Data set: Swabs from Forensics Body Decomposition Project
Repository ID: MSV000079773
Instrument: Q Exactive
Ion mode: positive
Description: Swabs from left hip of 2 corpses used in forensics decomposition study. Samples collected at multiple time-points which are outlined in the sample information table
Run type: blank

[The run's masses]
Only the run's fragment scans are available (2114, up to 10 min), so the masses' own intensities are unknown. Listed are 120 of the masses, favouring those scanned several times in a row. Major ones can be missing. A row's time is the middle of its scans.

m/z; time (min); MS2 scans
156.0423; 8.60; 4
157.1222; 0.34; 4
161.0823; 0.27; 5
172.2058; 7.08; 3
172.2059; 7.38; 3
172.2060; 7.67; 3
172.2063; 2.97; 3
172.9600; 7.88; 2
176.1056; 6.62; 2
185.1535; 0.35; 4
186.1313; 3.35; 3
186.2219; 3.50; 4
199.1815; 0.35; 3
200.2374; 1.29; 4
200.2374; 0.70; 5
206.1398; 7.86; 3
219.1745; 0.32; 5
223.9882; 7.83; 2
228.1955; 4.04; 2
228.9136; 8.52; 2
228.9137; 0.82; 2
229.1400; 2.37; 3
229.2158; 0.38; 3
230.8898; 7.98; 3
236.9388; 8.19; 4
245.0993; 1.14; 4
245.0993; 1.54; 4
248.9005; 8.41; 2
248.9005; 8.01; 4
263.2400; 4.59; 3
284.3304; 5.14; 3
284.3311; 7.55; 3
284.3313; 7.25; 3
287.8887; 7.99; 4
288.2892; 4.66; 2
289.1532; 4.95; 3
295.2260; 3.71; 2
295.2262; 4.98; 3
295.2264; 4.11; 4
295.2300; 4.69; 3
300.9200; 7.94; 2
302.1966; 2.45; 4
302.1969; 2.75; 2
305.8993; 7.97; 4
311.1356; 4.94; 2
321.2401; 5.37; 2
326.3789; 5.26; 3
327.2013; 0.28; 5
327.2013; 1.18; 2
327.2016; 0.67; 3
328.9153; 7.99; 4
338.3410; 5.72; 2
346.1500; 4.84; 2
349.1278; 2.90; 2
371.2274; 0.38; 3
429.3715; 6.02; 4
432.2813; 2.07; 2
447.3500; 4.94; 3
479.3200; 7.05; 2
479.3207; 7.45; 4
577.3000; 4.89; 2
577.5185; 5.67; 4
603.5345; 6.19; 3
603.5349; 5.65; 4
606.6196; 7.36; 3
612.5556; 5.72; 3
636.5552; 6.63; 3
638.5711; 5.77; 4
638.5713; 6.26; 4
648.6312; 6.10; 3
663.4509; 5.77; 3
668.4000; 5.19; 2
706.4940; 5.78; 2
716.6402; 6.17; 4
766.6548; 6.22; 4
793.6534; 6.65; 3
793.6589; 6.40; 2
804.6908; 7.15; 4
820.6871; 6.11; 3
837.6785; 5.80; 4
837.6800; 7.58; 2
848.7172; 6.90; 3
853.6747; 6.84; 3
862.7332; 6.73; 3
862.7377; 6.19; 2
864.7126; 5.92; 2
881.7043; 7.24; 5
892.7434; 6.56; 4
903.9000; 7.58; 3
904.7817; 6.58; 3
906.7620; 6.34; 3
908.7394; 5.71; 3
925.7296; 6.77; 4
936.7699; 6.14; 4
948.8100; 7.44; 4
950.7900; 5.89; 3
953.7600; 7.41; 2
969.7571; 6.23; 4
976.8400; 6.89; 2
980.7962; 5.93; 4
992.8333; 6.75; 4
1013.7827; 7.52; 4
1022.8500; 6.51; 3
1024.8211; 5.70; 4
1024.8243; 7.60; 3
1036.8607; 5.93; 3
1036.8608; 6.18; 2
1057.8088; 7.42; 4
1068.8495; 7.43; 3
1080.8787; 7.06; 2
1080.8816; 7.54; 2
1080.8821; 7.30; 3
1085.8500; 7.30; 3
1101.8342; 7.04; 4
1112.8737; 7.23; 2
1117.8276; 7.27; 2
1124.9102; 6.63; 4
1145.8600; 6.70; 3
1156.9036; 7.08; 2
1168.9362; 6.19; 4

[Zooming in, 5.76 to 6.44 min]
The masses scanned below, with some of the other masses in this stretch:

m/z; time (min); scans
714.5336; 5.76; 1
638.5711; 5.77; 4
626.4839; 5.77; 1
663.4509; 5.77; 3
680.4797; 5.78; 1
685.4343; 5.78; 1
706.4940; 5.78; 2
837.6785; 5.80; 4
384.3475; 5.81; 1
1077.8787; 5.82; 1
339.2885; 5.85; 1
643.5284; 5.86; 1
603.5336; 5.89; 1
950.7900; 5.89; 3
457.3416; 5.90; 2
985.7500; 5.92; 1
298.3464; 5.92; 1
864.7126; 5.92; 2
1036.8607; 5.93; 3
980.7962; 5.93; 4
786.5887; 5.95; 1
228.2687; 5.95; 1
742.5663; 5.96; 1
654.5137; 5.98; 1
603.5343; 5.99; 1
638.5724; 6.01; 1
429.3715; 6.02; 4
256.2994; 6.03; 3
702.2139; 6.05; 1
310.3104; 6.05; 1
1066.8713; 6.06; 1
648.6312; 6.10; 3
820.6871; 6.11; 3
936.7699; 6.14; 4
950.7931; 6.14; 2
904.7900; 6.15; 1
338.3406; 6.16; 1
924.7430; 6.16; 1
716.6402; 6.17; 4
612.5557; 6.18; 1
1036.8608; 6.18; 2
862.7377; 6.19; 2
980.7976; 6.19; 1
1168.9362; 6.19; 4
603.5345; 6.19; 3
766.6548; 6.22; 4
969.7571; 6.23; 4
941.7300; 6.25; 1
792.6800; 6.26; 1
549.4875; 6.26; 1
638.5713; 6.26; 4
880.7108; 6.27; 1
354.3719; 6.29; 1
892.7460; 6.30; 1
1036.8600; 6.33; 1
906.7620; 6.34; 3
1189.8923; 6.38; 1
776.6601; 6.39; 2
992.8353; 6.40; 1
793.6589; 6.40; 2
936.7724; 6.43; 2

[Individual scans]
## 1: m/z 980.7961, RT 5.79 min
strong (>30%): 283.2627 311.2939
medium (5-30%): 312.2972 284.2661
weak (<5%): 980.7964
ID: [M+NH4]+ of C54H106O13; a weak lead is CCCCCCCCCCCCCCCCCC(=O)OCCOCCOCCOCCOCCOCCOCCOCCOCCOCCOC(=O)CCCCCCCCCCCCCCC or something close to it. Class: Glycerolipids.
Fragment ions: m/z 283.2627 C18H35O2+; m/z 311.2939 C20H39O2+; m/z 980.7964 precursor

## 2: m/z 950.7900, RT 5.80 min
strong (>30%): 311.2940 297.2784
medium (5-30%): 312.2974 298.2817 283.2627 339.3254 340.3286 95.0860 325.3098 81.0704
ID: Fragments with one fitting formula: 95.0860 C7H11+, 81.0704 C6H9+. Formula: undetermined. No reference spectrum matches.

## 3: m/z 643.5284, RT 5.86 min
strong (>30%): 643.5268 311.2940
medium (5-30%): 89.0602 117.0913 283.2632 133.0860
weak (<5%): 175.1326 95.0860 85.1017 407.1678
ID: Ion formula probably C39H72NaO5+.
Fragment ions: m/z 95.0860 C7H11+; m/z 117.0913 C6H13O2+; m/z 175.1326 C9H19O3+; m/z 283.2632 C18H35O2+; m/z 311.2940 C20H39O2+; m/z 643.5268 precursor

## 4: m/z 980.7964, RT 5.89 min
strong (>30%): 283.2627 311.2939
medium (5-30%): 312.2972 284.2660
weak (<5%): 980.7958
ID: [M+NH4]+ of C54H106O13; a weak lead is CCCCCCCCCCCCCCCCCC(=O)OCCOCCOCCOCCOCCOCCOCCOCCOCCOCCOC(=O)CCCCCCCCCCCCCCC or something close to it. Class: Glycerolipids.
Fragment ions: m/z 283.2627 C18H35O2+; m/z 311.2939 C20H39O2+; m/z 980.7958 precursor

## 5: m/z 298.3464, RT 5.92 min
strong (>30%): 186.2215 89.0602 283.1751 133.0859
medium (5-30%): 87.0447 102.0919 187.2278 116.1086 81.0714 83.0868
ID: Fragments with one fitting formula: 89.0602 C4H9O2+, 87.0447 C4H7O2+, 83.0868 C6H11+, 81.0714 C6H9+. Formula: undetermined. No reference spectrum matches.

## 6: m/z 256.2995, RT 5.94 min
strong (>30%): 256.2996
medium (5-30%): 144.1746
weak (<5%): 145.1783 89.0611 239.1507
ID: Composition C17H38N+; not identified further. Class: Organonitrogen compounds.
Fragment ions: m/z 144.1746 C9H22N+; m/z 256.2996 precursor

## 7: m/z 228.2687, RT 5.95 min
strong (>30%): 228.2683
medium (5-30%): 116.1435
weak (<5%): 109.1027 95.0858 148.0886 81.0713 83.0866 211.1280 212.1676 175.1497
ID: Composition C15H34N+; not identified further.
Fragment ions: m/z 83.0866 C6H11+; m/z 116.1435 C7H18N+; m/z 228.2683 precursor

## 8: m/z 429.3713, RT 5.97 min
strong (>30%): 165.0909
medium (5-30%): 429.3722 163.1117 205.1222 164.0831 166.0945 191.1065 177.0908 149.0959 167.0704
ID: Composition C29H49O2+; not identified further. Class: Prenol lipids.
Structure candidates for C29H48O2 [M+H]+, most likely first: Cc1c(C)c2c(c(C)c1O)CCC(C)(C=CCC(C)CCCC(C)CCCC(C)C)O2: 0.26; none of these: 0.74
Fragment ions: m/z 149.0959 C10H13O+; m/z 163.1117 C11H15O+; m/z 165.0909 C10H13O2+; m/z 177.0908 C11H13O2+; m/z 191.1065 C12H15O2+; m/z 205.1222 C13H17O2+; m/z 429.3722 precursor

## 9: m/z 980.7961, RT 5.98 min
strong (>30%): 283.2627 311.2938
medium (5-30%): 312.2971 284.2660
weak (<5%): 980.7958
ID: [M+NH4]+ of C54H106O13; a weak lead is CCCCCCCCCCCCCCCCCC(=O)OCCOCCOCCOCCOCCOCCOCCOCCOCCOCCOC(=O)CCCCCCCCCCCCCCC or something close to it. Class: Glycerolipids.
Fragment ions: m/z 283.2627 C18H35O2+; m/z 311.2938 C20H39O2+; m/z 980.7958 precursor

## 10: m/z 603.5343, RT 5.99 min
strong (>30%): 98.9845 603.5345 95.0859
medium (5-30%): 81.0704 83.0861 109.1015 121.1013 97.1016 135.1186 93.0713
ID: Composition C39H71O4+; not identified further. Class: Glycerolipids.
Fragment ions: m/z 81.0704 C6H9+; m/z 83.0861 C6H11+; m/z 93.0713 C7H9+; m/z 95.0859 C7H11+; m/z 97.1016 C7H13+; m/z 109.1015 C8H13+; m/z 121.1013 C9H13+; m/z 603.5345 precursor

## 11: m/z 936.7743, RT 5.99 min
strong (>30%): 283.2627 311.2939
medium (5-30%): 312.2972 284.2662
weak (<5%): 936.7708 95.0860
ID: [M+NH4]+ of C52H102O12; probably CCCCCCCCCCCCCCCCCC(=O)OCCOCCOCCOCCOCCOCCOCCOCCOCCOC(=O)CCCCCCCCCCCCCCC or a near isomer. Class: Glycerolipids.
Fragment ions: m/z 95.0860 C7H11+; m/z 283.2627 C18H35O2+; m/z 311.2939 C20H39O2+; m/z 936.7708 precursor

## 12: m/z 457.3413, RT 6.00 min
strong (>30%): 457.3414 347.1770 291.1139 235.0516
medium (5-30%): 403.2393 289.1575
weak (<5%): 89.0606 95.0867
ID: Composition C24H51NaO4P+; not identified further. Another ion of the same compound would help confirm this. Some main peaks are unassigned, so the spectrum may be mixed.

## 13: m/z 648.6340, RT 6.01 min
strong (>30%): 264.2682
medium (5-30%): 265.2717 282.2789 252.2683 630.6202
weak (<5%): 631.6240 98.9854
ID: A weak lead: Cer 42:2;O2, C42H81NO3, [M+H]+.
Fragment ions: m/z 252.2683 C17H34N+; m/z 264.2682 C18H34N+; m/z 282.2789 C18H36NO+; m/z 630.6202 C42H80NO2+ (loss of H2O)

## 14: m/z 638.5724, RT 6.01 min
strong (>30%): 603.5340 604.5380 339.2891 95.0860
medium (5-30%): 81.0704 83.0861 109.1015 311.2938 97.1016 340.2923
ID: The fragments point to diacylglycerol: DG 18:1_18:1, C39H72O5, [M+NH4]+.
Fragment ions: m/z 81.0704 C6H9+; m/z 83.0861 C6H11+; m/z 95.0860 C7H11+; m/z 97.1016 C7H13+; m/z 109.1015 C8H13+; m/z 311.2938 C20H39O2+; m/z 339.2891 C21H39O3+; m/z 603.5340 C39H71O4+ (loss of H2O + NH3)

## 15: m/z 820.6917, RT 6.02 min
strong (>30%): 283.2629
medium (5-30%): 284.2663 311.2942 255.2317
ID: [M+NH4]+ of C46H90O10; a weak lead is CCCCCCCCCCCCCCCC(=O)OCCOCCOCCOCCOCCOCCOCCOC(=O)CCCCCCCCCCCCCCC or something close to it.
Fragment ions: m/z 255.2317 C16H31O2+; m/z 283.2629 C18H35O2+; m/z 311.2942 C20H39O2+

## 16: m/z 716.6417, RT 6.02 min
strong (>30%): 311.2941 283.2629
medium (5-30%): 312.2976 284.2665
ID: [M+NH4]+ of C42H82O7; probably CCCCCCCCCCCCCCCCCC(=O)OCCOCCOCCOCCOC(=O)CCCCCCCCCCCCCCC or a near isomer. Class: Glycerolipids.
Fragment ions: m/z 283.2629 C18H35O2+; m/z 311.2941 C20H39O2+

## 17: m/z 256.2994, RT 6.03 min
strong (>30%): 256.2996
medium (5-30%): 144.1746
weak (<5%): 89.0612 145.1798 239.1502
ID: Composition C17H38N+; not identified further. Class: Organonitrogen compounds.
Fragment ions: m/z 144.1746 C9H22N+; m/z 256.2996 precursor

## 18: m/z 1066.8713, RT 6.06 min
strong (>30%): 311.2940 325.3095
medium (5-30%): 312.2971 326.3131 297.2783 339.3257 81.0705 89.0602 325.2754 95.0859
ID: Fragments with one fitting formula: 95.0859 C7H11+, 89.0602 C4H9O2+, 81.0705 C6H9+. Formula: undetermined. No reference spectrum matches.

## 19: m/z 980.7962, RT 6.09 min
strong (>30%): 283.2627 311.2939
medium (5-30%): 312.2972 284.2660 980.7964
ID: [M+NH4]+ of C54H106O13; a weak lead is CCCCCCCCCCCCCCCCCC(=O)OCCOCCOCCOCCOCCOCCOCCOCCOCCOCCOC(=O)CCCCCCCCCCCCCCC or something close to it. Class: Glycerolipids.
Fragment ions: m/z 283.2627 C18H35O2+; m/z 311.2939 C20H39O2+; m/z 980.7964 precursor

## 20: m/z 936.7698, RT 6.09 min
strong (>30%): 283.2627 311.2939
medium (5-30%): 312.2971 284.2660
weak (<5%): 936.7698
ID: [M+NH4]+ of C52H102O12; probably CCCCCCCCCCCCCCCCCC(=O)OCCOCCOCCOCCOCCOCCOCCOCCOCCOC(=O)CCCCCCCCCCCCCCC or a near isomer. Class: Glycerolipids.
Fragment ions: m/z 283.2627 C18H35O2+; m/z 311.2939 C20H39O2+; m/z 936.7698 precursor

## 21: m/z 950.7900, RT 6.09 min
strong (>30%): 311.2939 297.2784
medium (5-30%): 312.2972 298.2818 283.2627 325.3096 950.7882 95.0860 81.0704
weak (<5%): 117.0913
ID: Fragments with one fitting formula: 95.0860 C7H11+, 81.0704 C6H9+. Formula: undetermined. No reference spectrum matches.

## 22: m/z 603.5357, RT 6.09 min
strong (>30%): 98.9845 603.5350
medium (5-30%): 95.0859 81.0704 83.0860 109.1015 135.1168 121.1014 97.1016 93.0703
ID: Ion formula probably C39H71O4+. Class: Glycerolipids. This scan alone may not settle the call.
Fragment ions: m/z 81.0704 C6H9+; m/z 83.0860 C6H11+; m/z 93.0703 C7H9+; m/z 95.0859 C7H11+; m/z 97.1016 C7H13+; m/z 109.1015 C8H13+; m/z 121.1014 C9H13+; m/z 135.1168 C10H15+; m/z 603.5350 precursor

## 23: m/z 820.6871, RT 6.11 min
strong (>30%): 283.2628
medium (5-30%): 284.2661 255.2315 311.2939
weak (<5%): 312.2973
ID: [M+NH4]+ of C46H90O10; a weak lead is CCCCCCCCCCCCCCCC(=O)OCCOCCOCCOCCOCCOCCOCCOC(=O)CCCCCCCCCCCCCCC or something close to it.
Fragment ions: m/z 255.2315 C16H31O2+; m/z 283.2628 C18H35O2+; m/z 311.2939 C20H39O2+

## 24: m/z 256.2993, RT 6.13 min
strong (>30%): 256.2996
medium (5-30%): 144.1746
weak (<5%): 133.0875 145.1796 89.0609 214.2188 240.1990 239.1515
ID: Composition C17H38N+; not identified further. This scan alone may not settle the call.
Fragment ions: m/z 144.1746 C9H22N+; m/z 256.2996 precursor

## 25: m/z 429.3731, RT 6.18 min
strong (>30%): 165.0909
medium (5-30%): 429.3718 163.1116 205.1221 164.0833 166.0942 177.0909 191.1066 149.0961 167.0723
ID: Composition C29H49O2+; not identified further. Class: Prenol lipids.
Structure candidates, most likely first: Cc1c(C)c2c(c(C)c1O)C=CC(C)(CCCC(C)CCCC(C)CCCC(C)C)O2 as [M+H]+: 0.12; Tocopherylquinone, CC1=C(C)C(=O)C(CCC(C)(O)CCCC(C)CCCC(C)CCCC(C)C)=C(C)C1=O as [M+H-H2O]+: 0.09; Cc1c(C)c2c(c(C)c1O)CCC(C)(CCCC(C)CCCC(C)CCCC(C)(C)O)O2 as [M+H-H2O]+: 0.04; 13-hydroxy-alpha-tocopherol, Cc1c(C)c2c(c(C)c1O)CCC(C)(CCCC(C)CCCC(C)CCCC(C)CO)O2 as [M+H-H2O]+: 0.03; none of these: 0.72
Fragment ions: m/z 149.0961 C10H13O+; m/z 163.1116 C11H15O+; m/z 165.0909 C10H13O2+; m/z 177.0909 C11H13O2+; m/z 191.1066 C12H15O2+; m/z 205.1221 C13H17O2+; m/z 429.3718 precursor

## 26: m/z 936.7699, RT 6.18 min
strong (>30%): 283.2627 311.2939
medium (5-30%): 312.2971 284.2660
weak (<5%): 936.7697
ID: [M+NH4]+ of C52H102O12; probably CCCCCCCCCCCCCCCCCC(=O)OCCOCCOCCOCCOCCOCCOCCOCCOCCOC(=O)CCCCCCCCCCCCCCC or a near isomer. Class: Glycerolipids.
Fragment ions: m/z 283.2627 C18H35O2+; m/z 311.2939 C20H39O2+; m/z 936.7697 precursor

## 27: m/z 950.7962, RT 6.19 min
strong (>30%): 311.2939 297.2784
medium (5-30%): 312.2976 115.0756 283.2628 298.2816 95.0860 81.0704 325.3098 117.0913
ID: Fragments with one fitting formula: 95.0860 C7H11+, 81.0704 C6H9+. Formula: undetermined. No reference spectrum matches.

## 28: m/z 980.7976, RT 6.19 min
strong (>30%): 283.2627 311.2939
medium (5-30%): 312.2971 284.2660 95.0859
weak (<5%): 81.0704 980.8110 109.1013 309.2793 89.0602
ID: [M+NH4]+ of C54H106O13; a weak lead is CCCCCCCCCCCCCCCCCC(=O)OCCOCCOCCOCCOCCOCCOCCOCCOCCOCCOC(=O)CCCCCCCCCCCCCCC or something close to it. Class: Glycerolipids.
Fragment ions: m/z 81.0704 C6H9+; m/z 95.0859 C7H11+; m/z 109.1013 C8H13+; m/z 283.2627 C18H35O2+; m/z 309.2793 C20H37O2+; m/z 311.2939 C20H39O2+; m/z 980.8110 precursor

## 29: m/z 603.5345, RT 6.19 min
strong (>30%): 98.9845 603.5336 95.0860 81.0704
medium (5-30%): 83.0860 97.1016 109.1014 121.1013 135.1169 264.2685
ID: Composition C39H71O4+; not identified further. Class: Glycerolipids. This scan alone may not settle the call.
Fragment ions: m/z 81.0704 C6H9+; m/z 83.0860 C6H11+; m/z 95.0860 C7H11+; m/z 97.1016 C7H13+; m/z 109.1014 C8H13+; m/z 121.1013 C9H13+; m/z 135.1169 C10H15+; m/z 603.5336 precursor

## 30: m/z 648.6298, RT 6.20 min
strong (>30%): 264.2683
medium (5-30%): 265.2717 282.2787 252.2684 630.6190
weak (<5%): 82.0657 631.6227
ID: Fragments are those of a ceramide. Mass fits Cer 18:1;O2/24:1, C42H81NO3, as [M+H]+.
Fragment ions: m/z 252.2684 C17H34N+; m/z 264.2683 C18H34N+; m/z 282.2787 C18H36NO+; m/z 630.6190 C42H80NO2+ (loss of H2O)

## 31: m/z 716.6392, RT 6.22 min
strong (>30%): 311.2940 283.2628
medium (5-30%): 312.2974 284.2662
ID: [M+NH4]+ of C42H82O7; probably CCCCCCCCCCCCCCCCCC(=O)OCCOCCOCCOCCOC(=O)CCCCCCCCCCCCCCC or a near isomer. Class: Glycerolipids.
Fragment ions: m/z 283.2628 C18H35O2+; m/z 311.2940 C20H39O2+

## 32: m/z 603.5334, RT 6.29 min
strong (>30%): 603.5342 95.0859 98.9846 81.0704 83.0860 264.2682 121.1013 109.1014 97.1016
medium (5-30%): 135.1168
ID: Likely formula C39H72O5 ([M+H-H2O]+, ion C39H71O4+). Class: Glycerolipids.
Fragment ions: m/z 81.0704 C6H9+; m/z 83.0860 C6H11+; m/z 95.0859 C7H11+; m/z 97.1016 C7H13+; m/z 109.1014 C8H13+; m/z 121.1013 C9H13+; m/z 135.1168 C10H15+; m/z 603.5342 precursor

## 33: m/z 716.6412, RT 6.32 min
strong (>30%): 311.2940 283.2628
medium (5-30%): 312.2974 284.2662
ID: [M+NH4]+ of C42H82O7; probably CCCCCCCCCCCCCCCCCC(=O)OCCOCCOCCOCCOC(=O)CCCCCCCCCCCCCCC or a near isomer. Class: Glycerolipids.
Fragment ions: m/z 283.2628 C18H35O2+; m/z 311.2940 C20H39O2+

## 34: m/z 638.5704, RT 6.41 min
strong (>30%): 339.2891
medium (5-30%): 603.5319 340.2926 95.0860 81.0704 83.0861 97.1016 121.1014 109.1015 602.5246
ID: Comes out with scan 32, and together they fit one molecule, C39H72O5, as [M+H-H2O]+ there and [M+NH4]+ here. [M+NH4]+ of DG 18:1_18:1, C39H72O5 (rule-based lipid annotation).
Fragment ions: m/z 81.0704 C6H9+; m/z 83.0861 C6H11+; m/z 95.0860 C7H11+; m/z 97.1016 C7H13+; m/z 109.1015 C8H13+; m/z 121.1014 C9H13+; m/z 339.2891 C21H39O3+; m/z 603.5319 C39H71O4+ (loss of H2O + NH3)

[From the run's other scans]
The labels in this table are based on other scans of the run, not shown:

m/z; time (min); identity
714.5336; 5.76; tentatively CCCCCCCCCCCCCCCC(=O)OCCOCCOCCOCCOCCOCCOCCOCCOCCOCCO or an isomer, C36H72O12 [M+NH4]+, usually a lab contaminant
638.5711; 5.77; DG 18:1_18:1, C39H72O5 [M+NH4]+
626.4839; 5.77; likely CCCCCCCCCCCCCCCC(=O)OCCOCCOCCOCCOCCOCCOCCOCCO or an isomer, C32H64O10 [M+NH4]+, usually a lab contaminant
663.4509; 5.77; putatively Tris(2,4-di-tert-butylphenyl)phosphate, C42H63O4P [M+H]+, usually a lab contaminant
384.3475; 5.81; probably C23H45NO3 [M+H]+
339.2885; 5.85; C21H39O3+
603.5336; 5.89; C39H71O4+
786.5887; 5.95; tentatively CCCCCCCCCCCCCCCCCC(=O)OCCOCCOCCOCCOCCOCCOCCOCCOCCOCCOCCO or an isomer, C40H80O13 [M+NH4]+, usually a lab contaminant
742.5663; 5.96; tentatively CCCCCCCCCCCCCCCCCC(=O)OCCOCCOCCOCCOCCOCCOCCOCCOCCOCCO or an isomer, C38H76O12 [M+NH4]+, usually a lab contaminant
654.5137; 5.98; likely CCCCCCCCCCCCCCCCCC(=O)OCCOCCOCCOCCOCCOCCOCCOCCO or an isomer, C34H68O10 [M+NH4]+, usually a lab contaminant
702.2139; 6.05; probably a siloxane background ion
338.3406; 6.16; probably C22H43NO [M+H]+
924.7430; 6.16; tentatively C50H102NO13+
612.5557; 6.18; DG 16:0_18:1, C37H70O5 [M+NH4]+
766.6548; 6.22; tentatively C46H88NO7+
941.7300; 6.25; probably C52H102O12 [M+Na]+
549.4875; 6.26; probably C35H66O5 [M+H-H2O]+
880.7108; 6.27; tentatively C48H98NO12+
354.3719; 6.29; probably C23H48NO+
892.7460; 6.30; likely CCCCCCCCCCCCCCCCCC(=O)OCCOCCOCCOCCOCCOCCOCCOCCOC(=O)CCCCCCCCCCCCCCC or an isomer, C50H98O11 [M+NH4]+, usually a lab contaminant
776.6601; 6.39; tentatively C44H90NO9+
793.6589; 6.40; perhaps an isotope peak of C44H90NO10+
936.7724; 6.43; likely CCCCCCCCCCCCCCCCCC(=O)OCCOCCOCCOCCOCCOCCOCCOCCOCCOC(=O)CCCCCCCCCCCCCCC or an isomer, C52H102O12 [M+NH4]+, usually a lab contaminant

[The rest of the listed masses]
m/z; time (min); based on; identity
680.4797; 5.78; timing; probably [M+NH4]+ of the molecule that gives 663.4509 (putatively Tris(2,4-di-tert-butylphenyl)phosphate), usually a lab contaminant
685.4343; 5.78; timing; probably [M+Na]+ of the molecule that gives 663.4509 (putatively Tris(2,4-di-tert-butylphenyl)phosphate), usually a lab contaminant
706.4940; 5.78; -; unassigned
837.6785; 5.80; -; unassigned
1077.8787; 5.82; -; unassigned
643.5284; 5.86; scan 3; tentatively C39H72NaO5+
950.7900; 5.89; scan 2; unassigned
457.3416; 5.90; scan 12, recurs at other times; probably C24H51NaO4P+ (the spectrum may be mixed) (perhaps background, or a peak's tail)
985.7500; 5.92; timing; probably [M+Na]+ of the molecule that gives 980.7962 (C54H106O13), usually a lab contaminant
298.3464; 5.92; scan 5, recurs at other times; unassigned (perhaps background, or a peak's tail)
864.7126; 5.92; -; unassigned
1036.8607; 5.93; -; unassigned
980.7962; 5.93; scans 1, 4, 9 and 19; tentatively CCCCCCCCCCCCCCCCCC(=O)OCCOCCOCCOCCOCCOCCOCCOCCOCCOCCOC(=O)CCCCCCCCCCCCCCC or an isomer, C54H106O13 [M+NH4]+, usually a lab contaminant
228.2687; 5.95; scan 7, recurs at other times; C15H34N+ (perhaps background, or a peak's tail)
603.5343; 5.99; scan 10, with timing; probably [M+H-H2O]+ of the molecule that gives 638.5724 (DG 18:1_18:1)
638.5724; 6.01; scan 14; DG 18:1_18:1, C39H72O5 [M+NH4]+
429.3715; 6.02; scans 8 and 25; C29H49O2+
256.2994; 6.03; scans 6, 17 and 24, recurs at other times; C17H38N+ (perhaps background, or a peak's tail)
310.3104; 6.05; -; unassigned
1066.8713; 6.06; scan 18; unassigned
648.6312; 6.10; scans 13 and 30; Cer 18:1;O2/24:1, C42H81NO3 [M+H]+
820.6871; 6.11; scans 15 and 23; tentatively CCCCCCCCCCCCCCCC(=O)OCCOCCOCCOCCOCCOCCOCCOC(=O)CCCCCCCCCCCCCCC or an isomer, C46H90O10 [M+NH4]+, usually a lab contaminant
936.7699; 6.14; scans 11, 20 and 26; likely CCCCCCCCCCCCCCCCCC(=O)OCCOCCOCCOCCOCCOCCOCCOCCOCCOC(=O)CCCCCCCCCCCCCCC or an isomer, C52H102O12 [M+NH4]+, usually a lab contaminant
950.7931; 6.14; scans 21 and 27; unassigned
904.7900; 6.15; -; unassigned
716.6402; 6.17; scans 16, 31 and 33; likely CCCCCCCCCCCCCCCCCC(=O)OCCOCCOCCOCCOC(=O)CCCCCCCCCCCCCCC or an isomer, C42H82O7 [M+NH4]+, usually a lab contaminant
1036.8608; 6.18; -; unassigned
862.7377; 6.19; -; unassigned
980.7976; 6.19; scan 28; tentatively CCCCCCCCCCCCCCCCCC(=O)OCCOCCOCCOCCOCCOCCOCCOCCOCCOCCOC(=O)CCCCCCCCCCCCCCC or an isomer, C54H106O13 [M+NH4]+, usually a lab contaminant
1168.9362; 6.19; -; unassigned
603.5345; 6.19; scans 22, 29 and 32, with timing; probably [M+H-H2O]+ of the molecule that gives 638.5713 (DG 18:1_18:1)
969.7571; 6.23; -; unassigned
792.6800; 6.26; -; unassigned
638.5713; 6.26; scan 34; DG 18:1_18:1, C39H72O5 [M+NH4]+
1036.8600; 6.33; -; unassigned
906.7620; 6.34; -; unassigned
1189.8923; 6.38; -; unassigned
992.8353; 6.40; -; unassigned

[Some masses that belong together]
- At 5.77 min, 3 masses probably come from one molecule, putatively Tris(2,4-di-tert-butylphenyl)phosphate (C42H63O4P), usually a lab contaminant: 663.4509 [M+H]+, 685.4343 [M+Na]+ and 680.4797 [M+NH4]+.
- At 5.93 min, 2 masses probably come from one molecule, tentatively CCCCCCCCCCCCCCCCCC(=O)OCCOCCOCCOCCOCCOCCOCCOCCOCCOCCOC(=O)CCCCCCCCCCCCCCC or an isomer (C54H106O13), usually a lab contaminant: 980.7962 [M+NH4]+ and 985.7500 [M+Na]+.
- At 6.01 min, 2 masses probably come from one molecule, DG 18:1_18:1 (C39H72O5): 638.5724 [M+NH4]+ and 603.5343 [M+H-H2O]+.
- At 6.26 min, 2 masses probably come from one molecule, DG 18:1_18:1 (C39H72O5): 638.5713 [M+NH4]+ and 603.5345 [M+H-H2O]+.